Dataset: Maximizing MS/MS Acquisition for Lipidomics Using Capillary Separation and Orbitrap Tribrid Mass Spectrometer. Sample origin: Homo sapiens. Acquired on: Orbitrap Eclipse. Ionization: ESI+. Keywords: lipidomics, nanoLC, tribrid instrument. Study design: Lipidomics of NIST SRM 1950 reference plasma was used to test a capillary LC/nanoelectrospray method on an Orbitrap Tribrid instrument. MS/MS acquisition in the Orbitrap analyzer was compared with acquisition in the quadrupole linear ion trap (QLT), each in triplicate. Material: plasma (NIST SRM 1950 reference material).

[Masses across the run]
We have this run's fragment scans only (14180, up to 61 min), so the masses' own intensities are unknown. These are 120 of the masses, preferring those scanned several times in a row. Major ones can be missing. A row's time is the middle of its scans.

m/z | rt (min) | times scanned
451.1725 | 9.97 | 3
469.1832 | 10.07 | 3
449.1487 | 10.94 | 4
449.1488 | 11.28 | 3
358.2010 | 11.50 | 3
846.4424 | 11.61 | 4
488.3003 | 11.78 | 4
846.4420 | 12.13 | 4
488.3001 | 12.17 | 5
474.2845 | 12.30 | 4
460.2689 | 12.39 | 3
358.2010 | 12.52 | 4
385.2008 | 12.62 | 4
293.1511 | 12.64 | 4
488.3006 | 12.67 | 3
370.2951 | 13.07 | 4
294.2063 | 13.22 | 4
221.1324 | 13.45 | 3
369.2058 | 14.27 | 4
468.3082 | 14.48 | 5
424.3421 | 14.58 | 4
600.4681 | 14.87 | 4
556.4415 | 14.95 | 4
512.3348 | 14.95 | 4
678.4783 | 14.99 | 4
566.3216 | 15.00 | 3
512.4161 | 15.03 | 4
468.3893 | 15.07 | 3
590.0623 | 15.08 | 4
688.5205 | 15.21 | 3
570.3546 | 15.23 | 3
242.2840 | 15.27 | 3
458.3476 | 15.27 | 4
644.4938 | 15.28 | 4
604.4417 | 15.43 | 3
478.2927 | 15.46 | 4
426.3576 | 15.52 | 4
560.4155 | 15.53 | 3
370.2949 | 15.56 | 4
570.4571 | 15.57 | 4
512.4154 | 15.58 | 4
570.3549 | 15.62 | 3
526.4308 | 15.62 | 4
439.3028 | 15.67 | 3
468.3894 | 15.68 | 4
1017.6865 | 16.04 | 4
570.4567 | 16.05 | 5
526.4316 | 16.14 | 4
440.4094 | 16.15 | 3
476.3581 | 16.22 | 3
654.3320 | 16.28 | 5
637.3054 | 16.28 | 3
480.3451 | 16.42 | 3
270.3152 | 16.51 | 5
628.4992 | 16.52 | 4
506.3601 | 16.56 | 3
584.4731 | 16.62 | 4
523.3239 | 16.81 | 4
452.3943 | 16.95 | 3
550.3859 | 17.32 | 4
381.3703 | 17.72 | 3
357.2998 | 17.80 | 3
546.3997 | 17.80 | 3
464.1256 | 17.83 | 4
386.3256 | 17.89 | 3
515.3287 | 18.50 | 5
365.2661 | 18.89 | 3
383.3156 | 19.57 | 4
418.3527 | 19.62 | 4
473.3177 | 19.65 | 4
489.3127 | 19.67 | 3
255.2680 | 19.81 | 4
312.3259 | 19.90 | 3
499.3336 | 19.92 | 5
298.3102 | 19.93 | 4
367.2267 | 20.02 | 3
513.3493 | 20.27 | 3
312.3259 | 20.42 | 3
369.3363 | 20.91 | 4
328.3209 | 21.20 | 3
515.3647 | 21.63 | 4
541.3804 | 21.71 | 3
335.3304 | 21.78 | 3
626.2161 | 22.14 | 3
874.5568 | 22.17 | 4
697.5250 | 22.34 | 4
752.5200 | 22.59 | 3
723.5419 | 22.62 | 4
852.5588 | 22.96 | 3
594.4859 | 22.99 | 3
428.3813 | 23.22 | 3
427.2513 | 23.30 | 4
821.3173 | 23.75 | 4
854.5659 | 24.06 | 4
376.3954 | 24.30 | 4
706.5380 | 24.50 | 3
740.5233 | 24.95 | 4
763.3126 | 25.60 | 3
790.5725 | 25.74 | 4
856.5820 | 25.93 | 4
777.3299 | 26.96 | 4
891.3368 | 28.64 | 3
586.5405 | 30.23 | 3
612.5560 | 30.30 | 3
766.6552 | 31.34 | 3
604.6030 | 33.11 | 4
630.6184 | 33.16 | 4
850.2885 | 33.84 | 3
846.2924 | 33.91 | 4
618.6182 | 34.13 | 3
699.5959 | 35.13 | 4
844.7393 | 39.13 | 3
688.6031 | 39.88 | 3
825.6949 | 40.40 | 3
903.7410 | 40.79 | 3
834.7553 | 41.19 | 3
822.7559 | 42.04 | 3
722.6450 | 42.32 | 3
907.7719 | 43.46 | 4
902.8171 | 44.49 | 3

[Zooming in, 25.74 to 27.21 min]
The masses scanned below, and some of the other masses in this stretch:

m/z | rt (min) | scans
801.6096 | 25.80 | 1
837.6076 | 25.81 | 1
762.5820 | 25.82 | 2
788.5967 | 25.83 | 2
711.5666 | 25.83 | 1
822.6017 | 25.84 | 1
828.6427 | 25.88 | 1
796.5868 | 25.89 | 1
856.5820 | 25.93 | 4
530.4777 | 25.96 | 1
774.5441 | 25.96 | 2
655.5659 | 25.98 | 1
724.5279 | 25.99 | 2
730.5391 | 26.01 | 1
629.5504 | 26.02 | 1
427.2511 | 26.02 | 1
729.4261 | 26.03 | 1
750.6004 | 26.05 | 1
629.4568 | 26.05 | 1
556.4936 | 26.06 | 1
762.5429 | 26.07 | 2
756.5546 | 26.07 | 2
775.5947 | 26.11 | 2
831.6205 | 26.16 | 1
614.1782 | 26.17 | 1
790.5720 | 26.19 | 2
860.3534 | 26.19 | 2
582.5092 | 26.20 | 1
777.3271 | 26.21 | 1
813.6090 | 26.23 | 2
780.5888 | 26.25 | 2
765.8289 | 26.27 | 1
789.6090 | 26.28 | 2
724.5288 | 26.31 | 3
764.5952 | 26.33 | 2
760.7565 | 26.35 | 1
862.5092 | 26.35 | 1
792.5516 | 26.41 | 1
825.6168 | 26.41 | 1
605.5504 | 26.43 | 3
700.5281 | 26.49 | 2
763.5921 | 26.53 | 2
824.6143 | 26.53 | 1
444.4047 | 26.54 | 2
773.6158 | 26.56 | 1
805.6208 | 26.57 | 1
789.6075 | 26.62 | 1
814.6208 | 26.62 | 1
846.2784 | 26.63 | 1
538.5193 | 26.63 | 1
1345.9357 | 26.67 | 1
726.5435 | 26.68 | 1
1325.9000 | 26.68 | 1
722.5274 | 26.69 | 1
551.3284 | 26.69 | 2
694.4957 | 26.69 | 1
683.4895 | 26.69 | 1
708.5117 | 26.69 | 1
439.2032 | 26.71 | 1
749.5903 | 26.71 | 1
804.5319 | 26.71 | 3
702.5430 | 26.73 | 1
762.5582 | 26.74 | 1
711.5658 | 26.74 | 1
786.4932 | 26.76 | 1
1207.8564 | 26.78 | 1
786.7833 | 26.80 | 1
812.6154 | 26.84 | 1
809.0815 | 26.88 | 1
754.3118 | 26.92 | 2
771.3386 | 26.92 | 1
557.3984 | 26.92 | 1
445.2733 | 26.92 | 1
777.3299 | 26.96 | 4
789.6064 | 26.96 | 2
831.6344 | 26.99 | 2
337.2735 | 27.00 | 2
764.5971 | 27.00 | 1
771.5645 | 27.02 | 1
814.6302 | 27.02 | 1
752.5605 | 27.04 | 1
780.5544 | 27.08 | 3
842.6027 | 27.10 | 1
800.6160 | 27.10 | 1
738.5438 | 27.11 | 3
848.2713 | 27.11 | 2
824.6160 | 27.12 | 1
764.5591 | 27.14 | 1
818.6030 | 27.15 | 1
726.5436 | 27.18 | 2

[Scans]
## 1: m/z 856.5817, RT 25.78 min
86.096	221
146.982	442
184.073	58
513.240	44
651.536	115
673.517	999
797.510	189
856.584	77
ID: Likely formula C48H84NO8P ([M+Na]+, ion C48H84NNaO8P+). (p = 0.94).
Peak formulas, by exact mass:
- 856.584 C48H84NNaO8P+ precursor
- 673.517 C45H69O4+
- 651.536 C46H69NO+•
- 146.982 C2H5NaO4P+
- 86.096 C5H12N+

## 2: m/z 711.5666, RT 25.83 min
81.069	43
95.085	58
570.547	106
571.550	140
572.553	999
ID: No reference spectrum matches. Formula: undetermined. Neutral losses: C2H8NO4P to 570.547. Fragments with one fitting formula: 95.085 C7H11+.

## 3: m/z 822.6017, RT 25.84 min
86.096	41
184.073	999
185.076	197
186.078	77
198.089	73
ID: The ion is C47H85NO8P+. (p = 0.99).
Peak formulas, by exact mass:
- 198.089 C6H17NO4P+
- 184.073 C5H15NO4P+
- 86.096 C5H12N+

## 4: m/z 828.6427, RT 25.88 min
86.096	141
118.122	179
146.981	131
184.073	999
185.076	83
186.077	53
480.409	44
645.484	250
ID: Best ion formula, uncertain: C47H91NO8P+.
Peak formulas, by exact mass:
- 645.484 C36H70O7P+ (C11H21NO lost)
- 184.073 C5H15NO4P+
- 118.122 C6H16NO+
- 86.096 C5H12N+

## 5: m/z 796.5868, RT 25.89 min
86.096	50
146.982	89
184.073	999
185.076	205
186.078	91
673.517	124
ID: Likely formula C45H82NO8P ([M+H]+, ion C45H83NO8P+). (p = 0.94).
Peak formulas, by exact mass:
- 673.517 C38H74O7P+ (C7H9NO lost)
- 184.073 C5H15NO4P+
- 86.096 C5H12N+

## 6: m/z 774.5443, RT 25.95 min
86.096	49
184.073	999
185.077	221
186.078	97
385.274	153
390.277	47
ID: The ion is C45H77NO7P+. (p = 0.99).
Peak formulas, by exact mass:
- 385.274 C25H37O3+
- 184.073 C5H15NO4P+
- 86.096 C5H12N+

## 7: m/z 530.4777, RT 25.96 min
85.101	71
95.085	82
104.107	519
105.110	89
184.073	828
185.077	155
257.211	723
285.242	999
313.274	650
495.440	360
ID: Level 4: C31H64NO5+.
Peak formulas, by exact mass:
- 495.440 C31H59O4+ (H2O + NH3 lost)
- 313.274 C19H37O3+
- 285.242 C17H33O3+
- 257.211 C15H29O3+
- 95.085 C7H11+
- 85.101 C6H13+

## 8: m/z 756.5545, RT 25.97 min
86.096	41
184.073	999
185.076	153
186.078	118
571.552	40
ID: [M+H]+ of PC 34:3, C42H78NO8P (rule-based lipid annotation).
Peak formulas, by exact mass:
- 184.073 C5H15NO4P+
- 86.096 C5H12N+

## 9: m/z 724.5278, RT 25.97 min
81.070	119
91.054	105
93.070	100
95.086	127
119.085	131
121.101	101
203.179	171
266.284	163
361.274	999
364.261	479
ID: The ion is C41H75NO7P+. (p = 1.00).
Peak formulas, by exact mass:
- 364.261 C18H39NO4P+
- 361.274 C23H37O3+
- 266.284 C18H36N+
- 203.179 C15H23+
- 121.101 C9H13+
- 119.085 C9H11+
- 95.086 C7H11+
- 93.070 C7H9+
- 91.054 C7H7+
- 81.070 C6H9+

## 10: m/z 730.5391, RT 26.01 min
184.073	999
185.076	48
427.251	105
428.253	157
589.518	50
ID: Level 3: PC 32:2 | C40H76NO8P | [M+H]+.
Peak formulas, by exact mass:
- 589.518 C38H69O4+ (C2H8NO4P lost)
- 184.073 C5H15NO4P+

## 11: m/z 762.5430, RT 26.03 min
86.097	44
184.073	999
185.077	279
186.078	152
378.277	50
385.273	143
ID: Level 3: PC O-36:7 | C44H76NO7P | [M+H]+.
Peak formulas, by exact mass:
- 385.273 C25H37O3+
- 378.277 C19H41NO4P+
- 184.073 C5H15NO4P+
- 86.097 C5H12N+

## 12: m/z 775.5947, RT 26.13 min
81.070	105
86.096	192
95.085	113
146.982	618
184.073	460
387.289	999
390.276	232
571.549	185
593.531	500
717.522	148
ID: Tentatively CCCCCCCCC=CCCCCCCCC(=O)OCC(COP(=O)(O)OCCNC)OC(=O)CCCCCCCC=CCCCCCCCC or a related isomer (C42H80NO8P, [M+NH4]+). This scan alone may not settle the call. (p = 0.63).
Peak formulas, by exact mass:
- 387.289 C25H39O3+
- 184.073 C5H15NO4P+
- 95.085 C7H11+
- 86.096 C5H12N+
- 81.070 C6H9+

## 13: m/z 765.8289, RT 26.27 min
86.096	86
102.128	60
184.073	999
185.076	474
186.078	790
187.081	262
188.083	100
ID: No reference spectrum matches. Formula: undetermined. Fragments with one fitting formula: 102.128 C6H16N+, 86.096 C5H12N+.

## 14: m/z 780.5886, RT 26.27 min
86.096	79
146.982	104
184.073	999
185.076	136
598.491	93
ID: Best ion formula, uncertain: C45H83NO7P+. (p = 0.69).
Peak formulas, by exact mass:
- 184.073 C5H15NO4P+
- 86.096 C5H12N+

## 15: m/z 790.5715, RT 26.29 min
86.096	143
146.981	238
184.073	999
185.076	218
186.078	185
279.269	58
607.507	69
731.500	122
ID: Best ion formula, uncertain: C44H82NNaO7P+. This scan alone may not settle the call. (p = 0.73).
Peak formulas, by exact mass:
- 146.981 C2H5NaO4P+
- 86.096 C5H12N+

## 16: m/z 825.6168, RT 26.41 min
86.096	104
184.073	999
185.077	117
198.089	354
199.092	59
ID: Best ion formula, uncertain: C47H87NO8P+.

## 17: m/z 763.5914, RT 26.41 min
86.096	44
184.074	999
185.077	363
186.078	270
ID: Best ion formula, uncertain: C41H84N2O8P+. (p = 0.68).
Peak formulas, by exact mass:
- 186.078 C11H10N2O+•
- 184.074 C5H15NO4P+
- 86.096 C5H12N+

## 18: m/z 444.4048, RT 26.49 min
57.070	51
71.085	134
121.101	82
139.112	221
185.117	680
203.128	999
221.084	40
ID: The ion is C26H54NO4+. (p = 1.00).
Peak formulas, by exact mass:
- 203.128 C10H19O4+
- 185.117 C10H17O3+
- 139.112 C9H15O+
- 121.101 C9H13+
- 71.085 C5H11+
- 57.070 C4H9+

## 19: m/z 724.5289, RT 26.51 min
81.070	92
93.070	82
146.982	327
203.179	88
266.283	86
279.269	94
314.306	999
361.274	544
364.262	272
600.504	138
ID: The ion is C41H75NO7P+. (p = 0.97). Class: Glycerophospholipids.
Peak formulas, by exact mass:
- 364.262 C25H34NO+
- 361.274 C23H37O3+
- 314.306 C19H40NO2+
- 266.283 C18H36N+
- 203.179 C15H23+
- 93.070 C7H9+
- 81.070 C6H9+

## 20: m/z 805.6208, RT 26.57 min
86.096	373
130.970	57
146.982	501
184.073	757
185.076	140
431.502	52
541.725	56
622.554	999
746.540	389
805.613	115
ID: Lipid SM 40:3;O2 (C45H87N2O6P, [M+Na]+); chains and positions are not fixed. (p = 0.96).
Peak formulas, by exact mass:
- 805.613 C45H87N2NaO6P+ precursor
- 146.982 C2H5NaO4P+
- 86.096 C5H12N+

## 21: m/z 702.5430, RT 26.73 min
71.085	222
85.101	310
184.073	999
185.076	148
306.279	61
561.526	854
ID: The ion is C39H77NO7P+. (p = 0.99).
Peak formulas, by exact mass:
- 306.279 C20H36NO+
- 184.073 C5H15NO4P+
- 85.101 C6H13+
- 71.085 C5H11+

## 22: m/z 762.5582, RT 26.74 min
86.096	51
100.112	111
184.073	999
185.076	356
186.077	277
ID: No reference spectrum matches. Formula: undetermined. Fragments with one fitting formula: 100.112 C6H14N+, 86.096 C5H12N+.

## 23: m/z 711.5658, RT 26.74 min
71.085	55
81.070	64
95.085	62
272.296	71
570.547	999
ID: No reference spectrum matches. Formula: undetermined. Neutral losses: C2H8NO4P to 570.547. Fragments with one fitting formula: 95.085 C7H11+, 81.070 C6H9+, 71.085 C5H11+.

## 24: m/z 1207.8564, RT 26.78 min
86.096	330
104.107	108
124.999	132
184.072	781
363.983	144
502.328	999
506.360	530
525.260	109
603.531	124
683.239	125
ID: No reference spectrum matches. Formula: undetermined. Fragments with one fitting formula: 104.107 C5H14NO+, 86.096 C5H12N+.

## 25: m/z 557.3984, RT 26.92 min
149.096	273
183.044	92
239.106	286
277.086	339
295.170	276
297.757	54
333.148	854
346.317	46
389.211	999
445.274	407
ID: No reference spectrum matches. Ranked ion formulas (unconfirmed): C38H53O3+ 0.76. If right, neutral C38H52O3, [M+H]+. Under C38H53O3+: assigned ions: 445.274 C30H37O3+, 389.211 C26H29O3+, 333.148 C22H21O3+, 277.086 C18H13O3+, 239.106 C16H15O2+, 183.044 C12H7O2+, 149.096 C10H13O+.

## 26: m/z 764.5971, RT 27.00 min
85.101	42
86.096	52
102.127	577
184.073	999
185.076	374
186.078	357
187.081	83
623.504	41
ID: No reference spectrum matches. Formula: undetermined. Fragments with one fitting formula: 102.127 C6H16N+, 86.096 C5H12N+.

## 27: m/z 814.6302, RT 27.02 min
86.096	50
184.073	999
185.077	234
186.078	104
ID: Likely formula C46H88NO8P ([M+H]+, ion C46H89NO8P+). (p = 0.98).
Peak formulas, by exact mass:
- 184.073 C5H15NO4P+
- 86.096 C5H12N+

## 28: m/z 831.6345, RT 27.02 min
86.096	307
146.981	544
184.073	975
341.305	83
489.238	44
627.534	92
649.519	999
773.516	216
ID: The ion is C47H89N2NaO6P+. This scan alone may not settle the call. (p = 0.97).
Peak formulas, by exact mass:
- 146.981 C2H5NaO4P+
- 86.096 C5H12N+

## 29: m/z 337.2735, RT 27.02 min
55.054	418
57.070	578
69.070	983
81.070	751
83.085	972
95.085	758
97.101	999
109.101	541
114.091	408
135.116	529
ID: The ion is C21H37O3+. May be an in-source fragment. (p = 0.95).
Peak formulas, by exact mass:
- 135.116 C10H15+
- 109.101 C8H13+
- 97.101 C7H13+
- 95.085 C7H11+
- 83.085 C6H11+
- 81.070 C6H9+
- 69.070 C5H9+
- 57.070 C4H9+
- 55.054 C4H7+

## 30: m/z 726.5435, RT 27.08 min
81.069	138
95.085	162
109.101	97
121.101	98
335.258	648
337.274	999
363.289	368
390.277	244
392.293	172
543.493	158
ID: Likely formula C41H76NO7P ([M+H]+, ion C41H77NO7P+). (p = 0.94).
Peak formulas, by exact mass:
- 392.293 C27H38NO+
- 390.277 C27H36NO+
- 363.289 C23H39O3+
- 337.274 C21H37O3+
- 335.258 C21H35O3+
- 121.101 C9H13+
- 109.101 C8H13+
- 95.085 C7H11+
- 81.069 C6H9+

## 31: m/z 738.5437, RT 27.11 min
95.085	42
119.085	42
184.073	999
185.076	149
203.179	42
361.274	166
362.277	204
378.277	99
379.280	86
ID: Lipid: PC O-34:5 (C42H76NO7P, [M+H]+).
Peak formulas, by exact mass:
- 361.274 C23H37O3+
- 203.179 C15H23+
- 184.073 C5H15NO4P+
- 119.085 C9H11+
- 95.085 C7H11+

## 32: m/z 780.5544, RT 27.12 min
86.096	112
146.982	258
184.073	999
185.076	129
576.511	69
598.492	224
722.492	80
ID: Likely formula C44H78NO8P ([M+H]+, ion C44H79NO8P+). (p = 0.94).
Peak formulas, by exact mass:
- 598.492 C39H66O4+•
- 184.073 C5H15NO4P+
- 86.096 C5H12N+

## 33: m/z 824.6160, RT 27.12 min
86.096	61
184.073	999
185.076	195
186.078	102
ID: The ion is C47H87NO8P+. (p = 0.99).
Peak formulas, by exact mass:
- 184.073 C5H15NO4P+
- 86.096 C5H12N+

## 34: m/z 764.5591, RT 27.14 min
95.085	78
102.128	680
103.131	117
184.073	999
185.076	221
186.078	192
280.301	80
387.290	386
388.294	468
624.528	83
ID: Level 3: PC O-36:6 | C44H78NO7P | [M+H]+. Only the total of carbons and double bonds is known.
Peak formulas, by exact mass:
- 387.290 C25H39O3+
- 184.073 C5H15NO4P+
- 102.128 C6H16N+
- 95.085 C7H11+

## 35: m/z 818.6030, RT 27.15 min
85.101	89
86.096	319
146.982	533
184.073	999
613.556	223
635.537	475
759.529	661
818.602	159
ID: The ion is C46H86NNaO7P+. (p = 0.99).
Peak formulas, by exact mass:
- 818.602 C46H86NNaO7P+ precursor
- 759.529 C43H77NaO7P+ (C3H9N lost)
- 146.982 C2H5NaO4P+
- 86.096 C5H12N+
- 85.101 C6H13+

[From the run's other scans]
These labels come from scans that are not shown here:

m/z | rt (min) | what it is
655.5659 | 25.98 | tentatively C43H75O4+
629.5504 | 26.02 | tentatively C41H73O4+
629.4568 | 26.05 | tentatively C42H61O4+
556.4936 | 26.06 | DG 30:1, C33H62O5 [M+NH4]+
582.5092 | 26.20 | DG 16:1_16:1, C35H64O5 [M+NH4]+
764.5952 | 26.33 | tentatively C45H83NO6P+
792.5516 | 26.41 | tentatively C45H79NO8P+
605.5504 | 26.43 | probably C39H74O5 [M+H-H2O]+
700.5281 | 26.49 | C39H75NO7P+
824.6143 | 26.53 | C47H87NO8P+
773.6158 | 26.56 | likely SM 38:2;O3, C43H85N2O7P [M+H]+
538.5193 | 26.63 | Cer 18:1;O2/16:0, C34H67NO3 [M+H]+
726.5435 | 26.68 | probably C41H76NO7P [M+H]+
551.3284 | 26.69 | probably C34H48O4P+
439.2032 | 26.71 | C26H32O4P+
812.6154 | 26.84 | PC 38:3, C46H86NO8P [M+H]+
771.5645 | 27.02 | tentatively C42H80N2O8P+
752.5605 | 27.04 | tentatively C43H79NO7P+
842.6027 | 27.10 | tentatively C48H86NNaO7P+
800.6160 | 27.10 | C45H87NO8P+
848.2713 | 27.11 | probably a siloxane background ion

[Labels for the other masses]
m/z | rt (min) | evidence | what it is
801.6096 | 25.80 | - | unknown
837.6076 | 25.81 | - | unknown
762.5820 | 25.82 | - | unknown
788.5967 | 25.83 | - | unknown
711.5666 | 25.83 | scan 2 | unknown
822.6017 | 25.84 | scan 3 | C47H85NO8P+
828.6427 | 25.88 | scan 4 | tentatively C47H91NO8P+
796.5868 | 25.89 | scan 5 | probably C45H82NO8P [M+H]+
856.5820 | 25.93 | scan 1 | probably C48H84NO8P [M+Na]+
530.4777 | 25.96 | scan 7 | C31H64NO5+
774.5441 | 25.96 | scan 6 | C45H77NO7P+
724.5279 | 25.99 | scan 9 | C41H75NO7P+
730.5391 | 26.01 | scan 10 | PC 32:2, C40H76NO8P [M+H]+
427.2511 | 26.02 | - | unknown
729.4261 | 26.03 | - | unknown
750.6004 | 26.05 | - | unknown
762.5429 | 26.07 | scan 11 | PC O-36:7, C44H76NO7P [M+H]+
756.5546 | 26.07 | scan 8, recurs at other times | PC 34:3, C42H78NO8P [M+H]+ (perhaps background, or a peak's tail)
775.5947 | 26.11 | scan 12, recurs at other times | tentatively CCCCCCCCC=CCCCCCCCC(=O)OCC(COP(=O)(O)OCCNC)OC(=O)CCCCCCCC=CCCCCCCCC or an isomer, C42H80NO8P [M+NH4]+ (perhaps background, or a peak's tail)
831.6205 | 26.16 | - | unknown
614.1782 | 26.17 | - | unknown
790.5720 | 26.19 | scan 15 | tentatively C44H82NNaO7P+
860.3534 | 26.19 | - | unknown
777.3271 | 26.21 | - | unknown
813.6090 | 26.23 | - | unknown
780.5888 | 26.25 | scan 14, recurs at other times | tentatively C45H83NO7P+ (perhaps background, or a peak's tail)
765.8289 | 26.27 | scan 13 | unknown
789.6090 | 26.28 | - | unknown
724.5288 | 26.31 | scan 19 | C41H75NO7P+
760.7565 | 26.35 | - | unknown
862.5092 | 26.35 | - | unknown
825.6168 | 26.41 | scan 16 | perhaps an isotope peak of C47H87NO8P+
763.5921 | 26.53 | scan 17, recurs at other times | tentatively C41H84N2O8P+ (perhaps background, or a peak's tail)
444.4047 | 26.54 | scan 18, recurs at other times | C26H54NO4+ (perhaps background, or a peak's tail)
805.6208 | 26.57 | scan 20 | SM 40:3;O2, C45H87N2O6P [M+Na]+
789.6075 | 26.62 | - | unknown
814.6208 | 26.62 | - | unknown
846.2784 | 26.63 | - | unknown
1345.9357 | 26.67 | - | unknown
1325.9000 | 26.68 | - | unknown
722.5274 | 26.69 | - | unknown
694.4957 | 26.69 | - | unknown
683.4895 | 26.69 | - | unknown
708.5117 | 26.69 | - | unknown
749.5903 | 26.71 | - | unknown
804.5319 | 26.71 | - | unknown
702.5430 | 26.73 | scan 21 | C39H77NO7P+
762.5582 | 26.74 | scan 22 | unknown
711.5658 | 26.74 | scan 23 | unknown
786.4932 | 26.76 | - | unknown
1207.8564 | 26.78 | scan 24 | unknown
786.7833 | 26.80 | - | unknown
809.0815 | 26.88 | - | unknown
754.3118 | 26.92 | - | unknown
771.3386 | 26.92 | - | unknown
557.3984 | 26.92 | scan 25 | unknown
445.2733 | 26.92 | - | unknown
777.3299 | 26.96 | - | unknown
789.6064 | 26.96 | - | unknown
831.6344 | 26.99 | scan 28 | probably C47H89N2NaO6P+
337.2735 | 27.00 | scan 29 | C21H37O3+
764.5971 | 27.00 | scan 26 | unknown
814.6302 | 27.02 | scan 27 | probably C46H88NO8P [M+H]+
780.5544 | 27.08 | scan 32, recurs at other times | probably C44H78NO8P [M+H]+ (perhaps background, or a peak's tail)
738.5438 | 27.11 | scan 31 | PC O-34:5, C42H76NO7P [M+H]+
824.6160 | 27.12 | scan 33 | C47H87NO8P+
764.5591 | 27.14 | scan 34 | PC O-36:6, C44H78NO7P [M+H]+
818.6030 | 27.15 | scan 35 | C46H86NNaO7P+
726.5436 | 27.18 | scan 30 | probably C41H76NO7P [M+H]+